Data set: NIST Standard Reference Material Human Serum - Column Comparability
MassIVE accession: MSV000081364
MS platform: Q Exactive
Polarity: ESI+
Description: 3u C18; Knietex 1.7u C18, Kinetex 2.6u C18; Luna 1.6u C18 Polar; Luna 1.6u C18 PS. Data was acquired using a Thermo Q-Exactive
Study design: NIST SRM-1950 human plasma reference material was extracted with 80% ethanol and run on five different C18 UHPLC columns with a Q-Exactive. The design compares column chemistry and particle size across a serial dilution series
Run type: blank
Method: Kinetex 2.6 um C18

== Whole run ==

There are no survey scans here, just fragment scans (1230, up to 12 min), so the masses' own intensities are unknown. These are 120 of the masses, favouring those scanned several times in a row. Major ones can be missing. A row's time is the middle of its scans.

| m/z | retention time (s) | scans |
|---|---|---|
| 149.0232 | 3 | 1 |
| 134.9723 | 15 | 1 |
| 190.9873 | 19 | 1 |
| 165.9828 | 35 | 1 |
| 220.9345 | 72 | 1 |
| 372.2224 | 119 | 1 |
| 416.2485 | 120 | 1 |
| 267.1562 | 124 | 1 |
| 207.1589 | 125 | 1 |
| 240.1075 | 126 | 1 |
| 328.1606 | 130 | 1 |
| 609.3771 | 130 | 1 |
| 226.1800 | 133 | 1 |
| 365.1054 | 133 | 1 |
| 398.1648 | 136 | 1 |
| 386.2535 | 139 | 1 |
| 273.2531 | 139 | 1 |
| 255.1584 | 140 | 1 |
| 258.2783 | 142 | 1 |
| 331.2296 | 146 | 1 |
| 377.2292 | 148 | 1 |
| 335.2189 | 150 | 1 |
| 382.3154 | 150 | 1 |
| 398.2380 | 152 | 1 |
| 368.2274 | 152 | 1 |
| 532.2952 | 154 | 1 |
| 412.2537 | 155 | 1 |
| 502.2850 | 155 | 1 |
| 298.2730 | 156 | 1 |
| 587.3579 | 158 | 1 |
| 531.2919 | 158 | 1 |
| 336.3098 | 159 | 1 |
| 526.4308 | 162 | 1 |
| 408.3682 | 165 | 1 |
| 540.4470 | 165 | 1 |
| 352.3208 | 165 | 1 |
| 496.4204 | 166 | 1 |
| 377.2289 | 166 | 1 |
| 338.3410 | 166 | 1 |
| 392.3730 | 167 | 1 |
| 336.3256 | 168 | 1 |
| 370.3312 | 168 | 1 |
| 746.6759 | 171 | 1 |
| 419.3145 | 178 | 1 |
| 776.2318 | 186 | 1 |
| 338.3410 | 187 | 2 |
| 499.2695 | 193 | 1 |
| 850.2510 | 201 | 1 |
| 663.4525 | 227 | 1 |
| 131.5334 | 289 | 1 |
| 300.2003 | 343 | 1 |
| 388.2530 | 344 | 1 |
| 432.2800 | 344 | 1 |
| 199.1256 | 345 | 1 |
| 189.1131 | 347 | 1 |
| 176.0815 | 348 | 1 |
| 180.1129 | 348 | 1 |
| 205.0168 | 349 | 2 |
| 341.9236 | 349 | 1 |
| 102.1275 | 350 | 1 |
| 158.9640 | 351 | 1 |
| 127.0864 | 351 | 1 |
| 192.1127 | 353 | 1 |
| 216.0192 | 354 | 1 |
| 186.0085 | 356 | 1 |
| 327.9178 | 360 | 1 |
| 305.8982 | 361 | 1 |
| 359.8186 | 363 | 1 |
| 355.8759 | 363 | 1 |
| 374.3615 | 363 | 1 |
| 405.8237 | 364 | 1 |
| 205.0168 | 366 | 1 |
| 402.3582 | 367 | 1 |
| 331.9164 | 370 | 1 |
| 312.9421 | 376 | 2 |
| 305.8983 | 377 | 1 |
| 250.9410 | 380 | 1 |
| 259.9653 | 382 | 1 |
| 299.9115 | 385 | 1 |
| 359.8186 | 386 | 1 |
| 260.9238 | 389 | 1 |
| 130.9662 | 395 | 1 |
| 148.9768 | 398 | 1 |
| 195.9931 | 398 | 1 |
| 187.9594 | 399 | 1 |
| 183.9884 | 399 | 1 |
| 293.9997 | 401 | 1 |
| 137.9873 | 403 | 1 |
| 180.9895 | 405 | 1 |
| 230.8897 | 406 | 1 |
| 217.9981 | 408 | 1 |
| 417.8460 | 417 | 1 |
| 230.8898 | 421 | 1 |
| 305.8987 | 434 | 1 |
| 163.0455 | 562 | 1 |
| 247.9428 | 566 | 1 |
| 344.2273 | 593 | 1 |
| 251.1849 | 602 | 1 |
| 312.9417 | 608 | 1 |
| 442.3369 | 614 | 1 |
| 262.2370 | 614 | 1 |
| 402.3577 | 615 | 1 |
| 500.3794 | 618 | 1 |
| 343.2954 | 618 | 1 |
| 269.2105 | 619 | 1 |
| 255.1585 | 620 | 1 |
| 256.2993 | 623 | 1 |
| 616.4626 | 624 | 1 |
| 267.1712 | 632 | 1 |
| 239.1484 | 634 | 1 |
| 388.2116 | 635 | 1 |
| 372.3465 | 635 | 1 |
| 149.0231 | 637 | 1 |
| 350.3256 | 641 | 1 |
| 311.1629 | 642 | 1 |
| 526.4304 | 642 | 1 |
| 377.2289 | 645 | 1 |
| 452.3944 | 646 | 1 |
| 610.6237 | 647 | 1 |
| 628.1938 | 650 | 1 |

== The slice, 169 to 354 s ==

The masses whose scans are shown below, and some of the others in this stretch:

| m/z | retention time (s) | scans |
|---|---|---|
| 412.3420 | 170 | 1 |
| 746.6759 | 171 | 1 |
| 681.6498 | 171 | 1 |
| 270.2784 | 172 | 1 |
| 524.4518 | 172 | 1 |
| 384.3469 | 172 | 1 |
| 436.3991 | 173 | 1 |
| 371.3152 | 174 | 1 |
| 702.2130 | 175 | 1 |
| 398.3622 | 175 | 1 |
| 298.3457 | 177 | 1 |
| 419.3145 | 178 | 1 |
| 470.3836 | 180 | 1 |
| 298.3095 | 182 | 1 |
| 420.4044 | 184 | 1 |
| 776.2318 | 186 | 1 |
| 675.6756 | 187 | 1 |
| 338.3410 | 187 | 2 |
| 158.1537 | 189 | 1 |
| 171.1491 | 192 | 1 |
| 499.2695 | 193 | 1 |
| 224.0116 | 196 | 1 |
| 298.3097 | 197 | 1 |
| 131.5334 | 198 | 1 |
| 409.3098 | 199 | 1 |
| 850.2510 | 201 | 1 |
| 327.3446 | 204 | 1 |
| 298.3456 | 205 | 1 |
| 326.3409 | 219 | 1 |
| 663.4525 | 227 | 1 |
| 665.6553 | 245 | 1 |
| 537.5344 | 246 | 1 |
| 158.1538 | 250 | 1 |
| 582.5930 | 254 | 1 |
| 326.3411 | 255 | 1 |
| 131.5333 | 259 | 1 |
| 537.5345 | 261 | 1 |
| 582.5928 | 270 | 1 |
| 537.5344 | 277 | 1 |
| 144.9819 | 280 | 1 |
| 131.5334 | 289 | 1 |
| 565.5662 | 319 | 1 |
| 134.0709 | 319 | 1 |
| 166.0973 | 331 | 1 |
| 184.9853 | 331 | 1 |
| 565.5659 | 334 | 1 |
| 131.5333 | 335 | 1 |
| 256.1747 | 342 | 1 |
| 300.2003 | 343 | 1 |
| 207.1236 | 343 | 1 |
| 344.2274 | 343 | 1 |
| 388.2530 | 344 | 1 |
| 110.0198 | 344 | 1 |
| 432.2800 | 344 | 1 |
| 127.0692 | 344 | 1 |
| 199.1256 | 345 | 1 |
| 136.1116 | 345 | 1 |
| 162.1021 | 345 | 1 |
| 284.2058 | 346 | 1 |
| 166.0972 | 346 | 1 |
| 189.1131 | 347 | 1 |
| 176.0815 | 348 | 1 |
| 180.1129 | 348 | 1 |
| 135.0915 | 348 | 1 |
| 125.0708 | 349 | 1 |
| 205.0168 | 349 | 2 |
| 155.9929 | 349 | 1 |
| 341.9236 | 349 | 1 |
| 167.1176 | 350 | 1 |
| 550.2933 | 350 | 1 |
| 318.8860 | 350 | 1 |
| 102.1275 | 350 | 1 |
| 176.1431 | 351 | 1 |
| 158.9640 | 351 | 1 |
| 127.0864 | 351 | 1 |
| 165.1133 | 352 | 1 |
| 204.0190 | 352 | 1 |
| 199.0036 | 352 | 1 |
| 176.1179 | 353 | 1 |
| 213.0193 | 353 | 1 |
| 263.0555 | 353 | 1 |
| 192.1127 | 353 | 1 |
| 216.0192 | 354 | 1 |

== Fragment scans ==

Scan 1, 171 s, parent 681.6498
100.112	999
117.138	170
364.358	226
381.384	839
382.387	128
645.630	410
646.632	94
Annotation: Likely formula C42H84N2O4 ([M+H]+, ion C42H85N2O4+). Likely class: Fatty Acyls.
Peak formulas, by exact mass:
  100.112 = C6H14N+
  117.138 = C6H17N2+
  364.358 = C24H46NO+
  381.384 = C24H49N2O+
  645.630 = C42H81N2O2+ loss of 2 H2O

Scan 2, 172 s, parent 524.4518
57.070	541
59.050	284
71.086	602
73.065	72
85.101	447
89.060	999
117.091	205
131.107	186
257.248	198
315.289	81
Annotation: Likely formula C28H58O7 ([M+NH4]+, ion C28H62NO7+). Likely class: Organooxygen compounds.
Structure candidates for C28H58O7 [M+NH4]+, most likely first:
  CCCCCCCCCCCCOCC(C)OCC(C)OCC(C)OCC(C)OCCOCCO: 0.16
  something else: 0.84
Peak formulas, by exact mass:
  57.070 = C4H9+
  59.050 = C3H7O+
  71.086 = C5H11+
  73.065 = C4H9O+
  85.101 = C6H13+
  117.091 = C6H13O2+
  131.107 = C7H15O2+
  257.248 = C16H33O2+

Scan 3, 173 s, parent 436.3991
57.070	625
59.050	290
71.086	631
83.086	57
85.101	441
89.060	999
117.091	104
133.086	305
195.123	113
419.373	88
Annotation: Likely formula C24H50O5 ([M+NH4]+, ion C24H54NO5+). Likely class: Organooxygen compounds.
Structure candidates for C24H50O5 [M+NH4]+, most likely first:
  2-[2-[2-(2-hexadecoxyethoxy)ethoxy]ethoxy]ethanol, CCCCCCCCCCCCCCCCOCCOCCOCCOCCO: 0.43
  something else: 0.57
Peak formulas, by exact mass:
  57.070 = C4H9+
  59.050 = C3H7O+
  71.086 = C5H11+
  83.086 = C6H11+
  85.101 = C6H13+
  117.091 = C6H13O2+
  195.123 = C8H19O5+
  419.373 = C24H51O5+ loss of NH3

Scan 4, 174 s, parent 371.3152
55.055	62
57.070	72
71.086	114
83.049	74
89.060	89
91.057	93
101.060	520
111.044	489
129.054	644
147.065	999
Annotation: Formula C22H42O4, ion [M+H]+. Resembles Di(2-ethylhexyl) adipate (CCCCC(CC)COC(=O)CCCCC(=O)OCC(CC)CCCC) but not peak for peak; possibly an isomer. (Lipids and lipid-like molecules > Fatty Acyls).
Peak formulas, by exact mass:
  55.055 = C4H7+
  57.070 = C4H9+
  71.086 = C5H11+
  83.049 = C5H7O+
  101.060 = C5H9O2+
  111.044 = C6H7O2+
  129.054 = C6H9O3+
  147.065 = C6H11O4+

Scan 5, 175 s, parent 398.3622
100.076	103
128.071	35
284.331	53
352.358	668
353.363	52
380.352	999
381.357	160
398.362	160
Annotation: Likely formula C24H47NO3 ([M+H]+, ion C24H48NO3+). Likely class: Fatty Acyls.
Structure candidates for C24H47NO3 [M+H]+, most likely first:
  CCCCCCCCCCCCCCCCCCN(C)C(=O)CCCC(=O)O (in silico): 0.23
  something else: 0.77
Peak formulas, by exact mass:
  100.076 = C5H10NO+
  284.331 = C19H42N+ loss of C5H6O3
  352.358 = C23H46NO+ loss of CH2O2
  380.352 = C24H46NO2+ loss of H2O
  398.362 = C24H48NO3+ (precursor)

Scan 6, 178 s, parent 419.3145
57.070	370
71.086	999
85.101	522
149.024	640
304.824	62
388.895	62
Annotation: Formula candidates: C26H43O4+ 0.82. If right, neutral C26H42O4, [M+H]+. Assuming C26H43O4+: peaks explained: 149.024 C8H5O3+, 85.101 C6H13+, 71.086 C5H11+, 57.070 C4H9+. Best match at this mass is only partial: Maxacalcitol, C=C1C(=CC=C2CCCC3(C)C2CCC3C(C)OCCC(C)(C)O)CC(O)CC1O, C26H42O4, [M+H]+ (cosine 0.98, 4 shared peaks).

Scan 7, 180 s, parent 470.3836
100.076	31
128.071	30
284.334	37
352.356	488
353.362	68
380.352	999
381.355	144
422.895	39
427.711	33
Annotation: Ion formula probably C27H52NO5+.
Structure candidates for C27H48O5 [M+NH4]+, most likely first:
  5beta-Bufol, CC(CCCC(C)(O)CO)C1CCC2C3C(O)CC4CC(O)CCC4(C)C3CC(O)C12C: 0.14
  5b-Cholestane-3a,7a,12a,23R,25-pentol, CC(CC(O)CC(C)(C)O)C1CCC2C3C(O)CC4CC(O)CCC4(C)C3CC(O)C12C: 0.08
  Latimerol, CC(CCCC(CO)CO)C1CCC2C3C(O)CC4CC(O)CCC4(C)C3CC(O)C12C: 0.05
  5b-Cholestane-3a,7a,12a,24,25-pentol, CC(CCC(O)C(C)(C)O)C1CCC2C3C(O)CC4CC(O)CCC4(C)C3CC(O)C12C: 0.04
  something else: 0.69
Peak formulas, by exact mass:
  352.356 = C23H46NO+ loss of C4H6O4
  380.352 = C24H46NO2+ loss of C3H6O3

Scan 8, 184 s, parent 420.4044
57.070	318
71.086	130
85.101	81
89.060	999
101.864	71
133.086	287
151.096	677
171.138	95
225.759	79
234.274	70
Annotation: Likely formula C24H50O4 ([M+NH4]+, ion C24H54NO4+). Likely class: Organooxygen compounds.
Structure candidates for C24H50O4 [M+NH4]+, most likely first:
  2-[2-(2-octadecoxyethoxy)ethoxy]ethanol, CCCCCCCCCCCCCCCCCCOCCOCCOCCO: 0.46
  CC(C)CCCCCCCCCCCCCCCOCCOCCOCCO (in silico): 0.06
  something else: 0.48
Peak formulas, by exact mass:
  57.070 = C4H9+
  71.086 = C5H11+
  85.101 = C6H13+
  151.096 = C6H15O4+
  171.138 = C10H19O2+

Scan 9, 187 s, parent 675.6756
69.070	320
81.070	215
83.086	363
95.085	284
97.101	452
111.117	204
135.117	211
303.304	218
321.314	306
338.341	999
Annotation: Composition C44H87N2O2+; not identified further.
Peak formulas, by exact mass:
  69.070 = C5H9+
  81.070 = C6H9+
  83.086 = C6H11+
  95.085 = C7H11+
  97.101 = C7H13+
  111.117 = C8H15+
  135.117 = C10H15+
  303.304 = C22H39+
  321.314 = C22H41O+
  338.341 = C22H44NO+

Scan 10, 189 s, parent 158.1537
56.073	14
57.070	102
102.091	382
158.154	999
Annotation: Likely formula C9H19NO ([M+H]+, ion C9H20NO+).
Structure candidates for C9H19NO [M+H]+, most likely first:
  N-tert-butyl-2,2-dimethylpropanamide, CC(C)(C)NC(=O)C(C)(C)C: 0.16
  N,N-dibutylformamide, CCCCN(C=O)CCCC: 0.06
  3-(tert-butylamino)pentan-2-one, CCC(NC(C)(C)C)C(C)=O: 0.05
  something else: 0.73
Peak formulas, by exact mass:
  57.070 = C4H9+ loss of C5H11NO
  102.091 = C5H12NO+ loss of C4H8
  158.154 = C9H20NO+ (precursor)

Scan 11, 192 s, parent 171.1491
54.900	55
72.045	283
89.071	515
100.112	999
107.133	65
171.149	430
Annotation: Likely formula C9H18N2O ([M+H]+, ion C9H19N2O+).
Structure candidates for C9H18N2O [M+H]+, most likely first:
  2-amino-N-cyclohexylpropanamide, CC(N)C(=O)NC1CCCCC1: 0.11
  something else: 0.89
Peak formulas, by exact mass:
  72.045 = C3H6NO+ loss of C6H13N
  89.071 = C3H9N2O+ loss of C6H10
  100.112 = C6H14N+ loss of C3H5NO
  171.149 = C9H19N2O+ (precursor)

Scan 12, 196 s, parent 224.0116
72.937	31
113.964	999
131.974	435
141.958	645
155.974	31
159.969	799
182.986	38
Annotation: Reads as inorganic or metal-containing ion.

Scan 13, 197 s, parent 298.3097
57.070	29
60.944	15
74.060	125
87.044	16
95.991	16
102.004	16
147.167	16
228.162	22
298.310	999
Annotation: Composition C19H40NO+; not identified further.
Structure candidates for C19H39NO [M+H]+, most likely first:
  1-(hexadecylamino)propan-2-one, CCCCCCCCCCCCCCCCNCC(C)=O: 0.09
  N-hexadecylpropanamide, CCCCCCCCCCCCCCCCNC(=O)CC: 0.05
  N-hexadecyl-N-methylacetamide, CCCCCCCCCCCCCCCCN(C)C(C)=O: 0.04
  something else: 0.82
Peak formulas, by exact mass:
  57.070 = C4H9+
  74.060 = C3H8NO+
  298.310 = C19H40NO+ (precursor)

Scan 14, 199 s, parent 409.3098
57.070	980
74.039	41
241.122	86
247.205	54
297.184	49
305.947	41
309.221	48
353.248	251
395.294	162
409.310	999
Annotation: Likely formula C28H40O2 ([M+H]+, ion C28H41O2+).
Structure candidates for C28H40O2 [M+H]+, most likely first:
  CC(C)(C)C1=CC(=C2C=C(C(C)(C)C)C(=O)C(C(C)(C)C)=C2)C=C(C(C)(C)C)C1=O: 0.48
  CC(C)(C)C1=CC(=C2C=C(C(C)(C)C)C=C(C(C)(C)C)C2=O)C(=O)C(C(C)(C)C)=C1: 0.08
  CC(C)(C)C1=CC(=O)C=C(C(C)(C)C)C1=C1C(C(C)(C)C)=CC(=O)C=C1C(C)(C)C: 0.05
  CC(C)(C)C1=CC(=C2C=C(C(C)(C)C)C(=O)C(C(C)(C)C)=C2)C(=O)C(C(C)(C)C)=C1: 0.05
  CC(C)CC1=CC(=C2C=C(C(C)(C)C)C(=O)C(C(C)(C)C)=C2)C=C(CC(C)C)C1=O: 0.04
  something else: 0.30
Peak formulas, by exact mass:
  57.070 = C4H9+
  241.122 = C16H17O2+ loss of C12H24
  247.205 = C17H27O+ loss of C11H14O
  297.184 = C20H25O2+ loss of C8H16
  309.221 = C22H29O+ loss of C6H12O
  353.248 = C24H33O2+ loss of C4H8
  395.294 = C27H39O2+ loss of CH2
  409.310 = C28H41O2+ (precursor)

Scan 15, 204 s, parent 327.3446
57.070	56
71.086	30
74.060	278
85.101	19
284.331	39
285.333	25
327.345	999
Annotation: Unassigned.

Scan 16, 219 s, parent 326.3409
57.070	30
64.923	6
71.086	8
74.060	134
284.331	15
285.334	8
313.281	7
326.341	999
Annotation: Likely formula C21H43NO ([M+H]+, ion C21H44NO+).
Structure candidates for C21H43NO [M+H]+, most likely first:
  N-methyl-N-octadecylacetamide, CCCCCCCCCCCCCCCCCCN(C)C(C)=O: 0.48
  something else: 0.52
Peak formulas, by exact mass:
  57.070 = C4H9+
  71.086 = C5H11+
  74.060 = C3H8NO+
  284.331 = C19H42N+ loss of C2H2O
  326.341 = C21H44NO+ (precursor)

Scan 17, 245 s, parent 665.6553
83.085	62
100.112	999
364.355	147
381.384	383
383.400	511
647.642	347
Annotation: Likely formula C42H84N2O3 ([M+H]+, ion C42H85N2O3+). Likely class: Fatty Acyls.
Structure candidates for C42H84N2O3 [M+H]+, most likely first:
  CCCCCCCCCCCCCCCCCC(=O)NCCCCCCNC(=O)CCCCCCCCCCC(O)CCCCCC (in silico): 0.18
  CCCCCCCCCCCCCCCCCC(=O)NCCCCCCNC(=O)CC(O)CCCCCCCCCCCCCCC (in silico): 0.03
  something else: 0.79
Peak formulas, by exact mass:
  83.085 = C6H11+
  100.112 = C6H14N+
  364.355 = C24H46NO+
  381.384 = C24H49N2O+
  383.400 = C24H51N2O+
  647.642 = C42H83N2O2+ loss of H2O

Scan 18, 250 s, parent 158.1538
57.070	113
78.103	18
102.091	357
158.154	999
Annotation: Likely formula C9H19NO ([M+H]+, ion C9H20NO+).
Structure candidates for C9H19NO [M+H]+, most likely first:
  N-tert-butyl-2,2-dimethylpropanamide, CC(C)(C)NC(=O)C(C)(C)C: 0.27
  3-(tert-butylamino)pentan-2-one, CCC(NC(C)(C)C)C(C)=O: 0.08
  N,N-dibutylformamide, CCCCN(C=O)CCCC: 0.05
  something else: 0.60
Peak formulas, by exact mass:
  57.070 = C4H9+ loss of C5H11NO
  102.091 = C5H12NO+ loss of C4H8
  158.154 = C9H20NO+ (precursor)

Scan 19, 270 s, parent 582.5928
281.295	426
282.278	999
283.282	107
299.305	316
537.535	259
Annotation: [M+NH4]+ of C36H72N2O2; probably N-[2-(hexadecanoylamino)ethyl]octadecanamide, CCCCCCCCCCCCCCCCCC(=O)NCCNC(=O)CCCCCCCCCCCCCCC or a near isomer.
Peak formulas, by exact mass:
  281.295 = C18H37N2+
  282.278 = C18H36NO+
  299.305 = C18H39N2O+
  537.535 = C34H69N2O2+ loss of C2H7N

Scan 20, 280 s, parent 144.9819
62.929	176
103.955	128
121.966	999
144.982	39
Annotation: Reads as inorganic or metal-containing ion.

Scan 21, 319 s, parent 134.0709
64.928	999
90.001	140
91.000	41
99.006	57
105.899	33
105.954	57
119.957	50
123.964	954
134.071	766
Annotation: Composition C7H8N3+; not identified further. Much of the strong signal is not assigned to this ion.

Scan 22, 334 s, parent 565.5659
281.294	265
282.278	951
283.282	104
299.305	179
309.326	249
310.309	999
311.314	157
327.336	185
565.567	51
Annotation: [M+H]+ of C36H72N2O2; a weak lead is N-[2-(hexadecanoylamino)ethyl]octadecanamide, CCCCCCCCCCCCCCCCCC(=O)NCCNC(=O)CCCCCCCCCCCCCCC or something close to it. Likely class: Fatty Acyls.
Structure candidates for C36H72N2O2 [M+H]+, most likely first:
  N-[2-(hexadecanoylamino)ethyl]octadecanamide, CCCCCCCCCCCCCCCCCC(=O)NCCNC(=O)CCCCCCCCCCCCCCC: 0.43
  something else: 0.57
Peak formulas, by exact mass:
  281.294 = C18H37N2+
  282.278 = C18H36NO+
  299.305 = C18H39N2O+
  309.326 = C20H41N2+
  310.309 = C20H40NO+
  327.336 = C20H43N2O+
  565.567 = C36H73N2O2+ (precursor)

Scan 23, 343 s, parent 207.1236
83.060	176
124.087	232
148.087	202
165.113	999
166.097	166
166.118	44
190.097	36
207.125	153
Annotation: Composition C10H15N4O+; not identified further.
Peak formulas, by exact mass:
  83.060 = C4H7N2+ loss of C6H8N2O
  124.087 = C6H10N3+ loss of C4H5NO
  148.087 = C8H10N3+ loss of C2H5NO
  165.113 = C8H13N4+ loss of C2H2O
  166.097 = C8H12N3O+ loss of C2H3N
  207.125 = C10H15N4O+ (precursor)

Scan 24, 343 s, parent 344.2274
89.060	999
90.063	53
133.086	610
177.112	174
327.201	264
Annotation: [M+NH4]+ of C14H30O8: heptaethylene glycol, OCCOCCOCCOCCOCCOCCOCCO, or an isomer much like it. Likely class: Organooxygen compounds.
Structure candidates for C14H30O8 [M+NH4]+, most likely first:
  heptaethylene glycol, OCCOCCOCCOCCOCCOCCOCCO: 0.48
  something else: 0.52
Peak formulas, by exact mass:
  89.060 = C4H9O2+
  133.086 = C6H13O3+
  177.112 = C8H17O4+
  327.201 = C14H31O8+ loss of NH3

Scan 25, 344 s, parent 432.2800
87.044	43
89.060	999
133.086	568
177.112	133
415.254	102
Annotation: [M+NH4]+ of C18H38O10: Nonaethylene glycol, OCCOCCOCCOCCOCCOCCOCCOCCOCCO, or an isomer much like it. Likely class: Organooxygen compounds.
Structure candidates for C18H38O10 [M+NH4]+, most likely first:
  Nonaethylene glycol, OCCOCCOCCOCCOCCOCCOCCOCCOCCO: 0.44
  something else: 0.56
Peak formulas, by exact mass:
  87.044 = C4H7O2+
  89.060 = C4H9O2+
  133.086 = C6H13O3+
  177.112 = C8H17O4+
  415.254 = C18H39O10+ loss of NH3

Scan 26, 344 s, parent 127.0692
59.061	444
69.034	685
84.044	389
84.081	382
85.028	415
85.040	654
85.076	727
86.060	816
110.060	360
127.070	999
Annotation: No annotation.

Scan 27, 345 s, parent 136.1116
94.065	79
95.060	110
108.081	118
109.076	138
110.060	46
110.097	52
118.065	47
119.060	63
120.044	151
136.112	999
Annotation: Composition C9H14N+; not identified further.

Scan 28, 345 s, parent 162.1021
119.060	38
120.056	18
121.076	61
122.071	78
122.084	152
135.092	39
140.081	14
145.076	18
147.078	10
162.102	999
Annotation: Composition C9H12N3+; not identified further.
Peak formulas, by exact mass:
  119.060 = C7H7N2+ loss of C2H5N
  120.056 = C6H6N3+ loss of C3H6
  121.076 = C7H9N2+ loss of C2H3N
  122.071 = C6H8N3+ loss of C3H4
  122.084 = C7H10N2+•
  135.092 = C8H11N2+ loss of HCN
  145.076 = C9H9N2+ loss of NH3
  162.102 = C9H12N3+ (precursor)

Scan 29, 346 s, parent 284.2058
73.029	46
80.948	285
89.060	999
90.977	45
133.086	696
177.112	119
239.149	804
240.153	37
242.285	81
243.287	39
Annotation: Likely formula C12H26O6 ([M+NH4]+, ion C12H30NO6+). Likely class: Organooxygen compounds.
Structure candidates for C12H26O6 [M+NH4]+, most likely first:
  3,6,9,12,15-Pentaoxaheptadecan-1-ol, CCOCCOCCOCCOCCOCCO: 0.28
  something else: 0.72
Peak formulas, by exact mass:
  73.029 = C3H5O2+
  89.060 = C4H9O2+
  133.086 = C6H13O3+
  239.149 = C10H23O6+ loss of C2H7N

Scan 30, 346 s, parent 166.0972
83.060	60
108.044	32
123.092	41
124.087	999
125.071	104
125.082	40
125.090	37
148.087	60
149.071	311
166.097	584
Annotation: Composition C8H12N3O+; not identified further.
Peak formulas, by exact mass:
  83.060 = C4H7N2+ loss of C4H5NO
  123.092 = C7H11N2+ loss of HNCO
  124.087 = C6H10N3+ loss of C2H2O
  125.071 = C6H9N2O+ loss of C2H3N
  148.087 = C8H10N3+ loss of H2O
  149.071 = C8H9N2O+ loss of NH3
  166.097 = C8H12N3O+ (precursor)

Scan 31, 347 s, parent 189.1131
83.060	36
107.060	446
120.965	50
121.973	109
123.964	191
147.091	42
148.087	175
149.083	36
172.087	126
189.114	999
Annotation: Composition C10H13N4+; not identified further.
Peak formulas, by exact mass:
  83.060 = C4H7N2+ loss of C6H6N2
  107.060 = C6H7N2+ loss of C4H6N2
  147.091 = C9H11N2+ loss of CH2N2
  148.087 = C8H10N3+ loss of C2H3N
  149.083 = C7H9N4+ loss of C3H4
  172.087 = C10H10N3+ loss of NH3
  189.114 = C10H13N4+ (precursor)

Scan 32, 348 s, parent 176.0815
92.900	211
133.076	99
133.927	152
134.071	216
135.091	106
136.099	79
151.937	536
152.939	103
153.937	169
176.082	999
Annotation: Ion formula probably C9H10N3O+.

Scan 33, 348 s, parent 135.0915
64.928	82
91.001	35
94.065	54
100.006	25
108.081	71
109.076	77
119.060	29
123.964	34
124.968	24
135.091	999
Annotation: Composition C8H11N2+; not identified further.
Peak formulas, by exact mass:
  94.065 = C6H8N+ loss of C2H3N
  108.081 = C7H10N+ loss of HCN
  109.076 = C6H9N2+ loss of C2H2
  119.060 = C7H7N2+ loss of CH4
  135.091 = C8H11N2+ (precursor)

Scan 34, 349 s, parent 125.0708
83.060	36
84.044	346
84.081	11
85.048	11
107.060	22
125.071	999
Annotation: Composition C6H9N2O+; not identified further.
Peak formulas, by exact mass:
  83.060 = C4H7N2+ loss of C2H2O
  84.044 = C4H6NO+ loss of C2H3N
  107.060 = C6H7N2+ loss of H2O
  125.071 = C6H9N2O+ (precursor)

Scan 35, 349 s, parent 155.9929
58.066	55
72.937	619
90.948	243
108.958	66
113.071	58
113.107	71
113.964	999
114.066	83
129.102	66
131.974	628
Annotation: Reads as inorganic or metal-containing ion.

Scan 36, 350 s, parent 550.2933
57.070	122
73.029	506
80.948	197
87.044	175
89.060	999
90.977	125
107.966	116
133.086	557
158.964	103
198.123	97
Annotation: Formula candidates: C24H50NNaO7PS+ 0.12.

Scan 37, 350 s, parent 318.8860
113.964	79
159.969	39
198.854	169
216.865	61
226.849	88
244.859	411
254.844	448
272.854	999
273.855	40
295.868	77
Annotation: Reads as inorganic or metal-containing ion.

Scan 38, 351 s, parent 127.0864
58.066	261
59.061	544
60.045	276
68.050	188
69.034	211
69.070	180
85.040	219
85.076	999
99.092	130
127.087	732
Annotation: Composition C6H11N2O+; not identified further.
Peak formulas, by exact mass:
  58.066 = C3H8N+ loss of C3H3NO
  59.061 = C2H7N2+ loss of C4H4O
  60.045 = C2H6NO+ loss of C4H5N
  68.050 = C4H6N+ loss of C2H5NO
  69.034 = C4H5O+ loss of C2H6N2
  69.070 = C5H9+ loss of CH2N2O
  85.040 = C3H5N2O+ loss of C3H6
  85.076 = C4H9N2+ loss of C2H2O
  99.092 = C5H11N2+ loss of CO
  127.087 = C6H11N2O+ (precursor)

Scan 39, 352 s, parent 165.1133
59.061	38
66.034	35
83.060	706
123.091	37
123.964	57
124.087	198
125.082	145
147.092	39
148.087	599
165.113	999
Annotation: Composition C8H13N4+; not identified further.
Peak formulas, by exact mass:
  59.061 = C2H7N2+ loss of C6H6N2
  66.034 = C4H4N+ loss of C4H9N3
  83.060 = C4H7N2+ loss of C4H6N2
  123.091 = C7H11N2+ loss of CH2N2
  124.087 = C6H10N3+ loss of C2H3N
  125.082 = C5H9N4+ loss of C3H4
  148.087 = C8H10N3+ loss of NH3
  165.113 = C8H13N4+ (precursor)

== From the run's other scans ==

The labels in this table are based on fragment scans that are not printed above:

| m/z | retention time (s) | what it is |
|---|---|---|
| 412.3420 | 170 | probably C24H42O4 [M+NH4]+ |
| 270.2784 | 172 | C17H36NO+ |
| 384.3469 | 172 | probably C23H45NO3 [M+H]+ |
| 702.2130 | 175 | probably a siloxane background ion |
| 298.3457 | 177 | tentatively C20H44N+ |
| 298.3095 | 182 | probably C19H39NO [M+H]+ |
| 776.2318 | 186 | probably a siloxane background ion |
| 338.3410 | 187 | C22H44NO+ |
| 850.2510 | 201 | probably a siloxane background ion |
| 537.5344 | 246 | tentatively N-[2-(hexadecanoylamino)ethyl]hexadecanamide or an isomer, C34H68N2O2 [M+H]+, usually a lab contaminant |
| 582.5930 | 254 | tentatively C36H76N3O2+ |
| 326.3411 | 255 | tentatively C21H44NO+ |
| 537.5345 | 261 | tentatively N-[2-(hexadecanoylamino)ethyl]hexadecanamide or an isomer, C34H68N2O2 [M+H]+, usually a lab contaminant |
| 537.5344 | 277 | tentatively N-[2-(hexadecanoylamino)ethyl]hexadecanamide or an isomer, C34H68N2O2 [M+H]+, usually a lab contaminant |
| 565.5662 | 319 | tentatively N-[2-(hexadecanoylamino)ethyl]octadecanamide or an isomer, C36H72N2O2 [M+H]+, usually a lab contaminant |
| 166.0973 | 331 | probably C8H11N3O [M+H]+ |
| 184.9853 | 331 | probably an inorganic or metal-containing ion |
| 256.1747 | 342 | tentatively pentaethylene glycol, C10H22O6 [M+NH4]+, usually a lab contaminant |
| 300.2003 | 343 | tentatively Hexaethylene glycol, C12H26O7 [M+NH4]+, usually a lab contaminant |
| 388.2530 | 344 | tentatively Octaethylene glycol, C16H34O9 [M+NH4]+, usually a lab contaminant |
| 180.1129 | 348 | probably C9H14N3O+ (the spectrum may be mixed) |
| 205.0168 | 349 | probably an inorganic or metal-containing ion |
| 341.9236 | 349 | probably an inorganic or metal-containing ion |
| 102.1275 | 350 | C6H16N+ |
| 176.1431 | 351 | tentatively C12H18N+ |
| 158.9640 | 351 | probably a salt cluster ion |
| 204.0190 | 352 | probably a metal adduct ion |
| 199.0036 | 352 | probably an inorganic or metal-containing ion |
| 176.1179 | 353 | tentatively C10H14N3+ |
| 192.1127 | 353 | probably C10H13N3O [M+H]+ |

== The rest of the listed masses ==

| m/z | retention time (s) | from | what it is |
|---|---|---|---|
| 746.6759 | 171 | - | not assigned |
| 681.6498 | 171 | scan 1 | probably C42H84N2O4 [M+H]+ |
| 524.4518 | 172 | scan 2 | probably C28H58O7 [M+NH4]+ |
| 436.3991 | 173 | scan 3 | probably C24H50O5 [M+NH4]+ |
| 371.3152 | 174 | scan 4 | tentatively Di(2-ethylhexyl) adipate or an isomer, C22H42O4 [M+H]+, usually a lab contaminant |
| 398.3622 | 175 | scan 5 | probably C24H47NO3 [M+H]+ |
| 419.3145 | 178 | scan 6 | not assigned |
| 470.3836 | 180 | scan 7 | tentatively C27H52NO5+ |
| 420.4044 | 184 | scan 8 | probably C24H50O4 [M+NH4]+ |
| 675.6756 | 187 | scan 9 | C44H87N2O2+ |
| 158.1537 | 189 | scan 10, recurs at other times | probably C9H19NO [M+H]+ (perhaps background, or a peak's tail) |
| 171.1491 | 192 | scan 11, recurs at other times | probably C9H18N2O [M+H]+ (perhaps background, or a peak's tail) |
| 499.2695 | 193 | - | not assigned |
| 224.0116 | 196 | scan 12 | probably an inorganic or metal-containing ion |
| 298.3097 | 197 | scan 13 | C19H40NO+ |
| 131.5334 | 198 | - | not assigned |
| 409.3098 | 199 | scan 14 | probably C28H40O2 [M+H]+ |
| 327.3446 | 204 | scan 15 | not assigned |
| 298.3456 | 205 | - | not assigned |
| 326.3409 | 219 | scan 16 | probably C21H43NO [M+H]+ |
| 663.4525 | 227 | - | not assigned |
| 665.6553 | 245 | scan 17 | probably C42H84N2O3 [M+H]+ |
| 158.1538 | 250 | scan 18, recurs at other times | probably C9H19NO [M+H]+ (perhaps background, or a peak's tail) |
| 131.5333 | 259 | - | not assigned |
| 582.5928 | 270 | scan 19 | likely N-[2-(hexadecanoylamino)ethyl]octadecanamide or an isomer, C36H72N2O2 [M+NH4]+, usually a lab contaminant |
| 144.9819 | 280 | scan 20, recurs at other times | probably an inorganic or metal-containing ion (perhaps background, or a peak's tail) |
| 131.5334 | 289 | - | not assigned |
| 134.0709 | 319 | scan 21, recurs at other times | probably C7H8N3+ (the spectrum may be mixed) (perhaps background, or a peak's tail) |
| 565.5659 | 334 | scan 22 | tentatively N-[2-(hexadecanoylamino)ethyl]octadecanamide or an isomer, C36H72N2O2 [M+H]+, usually a lab contaminant |
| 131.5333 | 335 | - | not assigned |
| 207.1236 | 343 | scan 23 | C10H15N4O+ |
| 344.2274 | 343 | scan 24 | heptaethylene glycol or an isomer, C14H30O8 [M+NH4]+, usually a lab contaminant |
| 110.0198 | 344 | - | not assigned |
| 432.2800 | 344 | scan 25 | Nonaethylene glycol or an isomer, C18H38O10 [M+NH4]+, usually a lab contaminant |
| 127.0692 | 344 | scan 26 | not assigned |
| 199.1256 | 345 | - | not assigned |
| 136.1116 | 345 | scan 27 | probably C9H14N+ |
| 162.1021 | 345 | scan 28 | C9H12N3+ |
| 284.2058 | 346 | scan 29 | probably C12H26O6 [M+NH4]+ |
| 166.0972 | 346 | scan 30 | C8H12N3O+ |
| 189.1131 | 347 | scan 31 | C10H13N4+ |
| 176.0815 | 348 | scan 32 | tentatively C9H10N3O+ |
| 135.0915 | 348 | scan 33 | C8H11N2+ |
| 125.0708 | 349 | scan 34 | C6H9N2O+ |
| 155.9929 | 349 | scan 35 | probably an inorganic or metal-containing ion |
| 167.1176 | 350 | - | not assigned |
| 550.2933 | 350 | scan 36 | not assigned |
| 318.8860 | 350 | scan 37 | probably an inorganic or metal-containing ion |
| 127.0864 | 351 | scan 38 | C6H11N2O+ |
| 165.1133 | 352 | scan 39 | C8H13N4+ |
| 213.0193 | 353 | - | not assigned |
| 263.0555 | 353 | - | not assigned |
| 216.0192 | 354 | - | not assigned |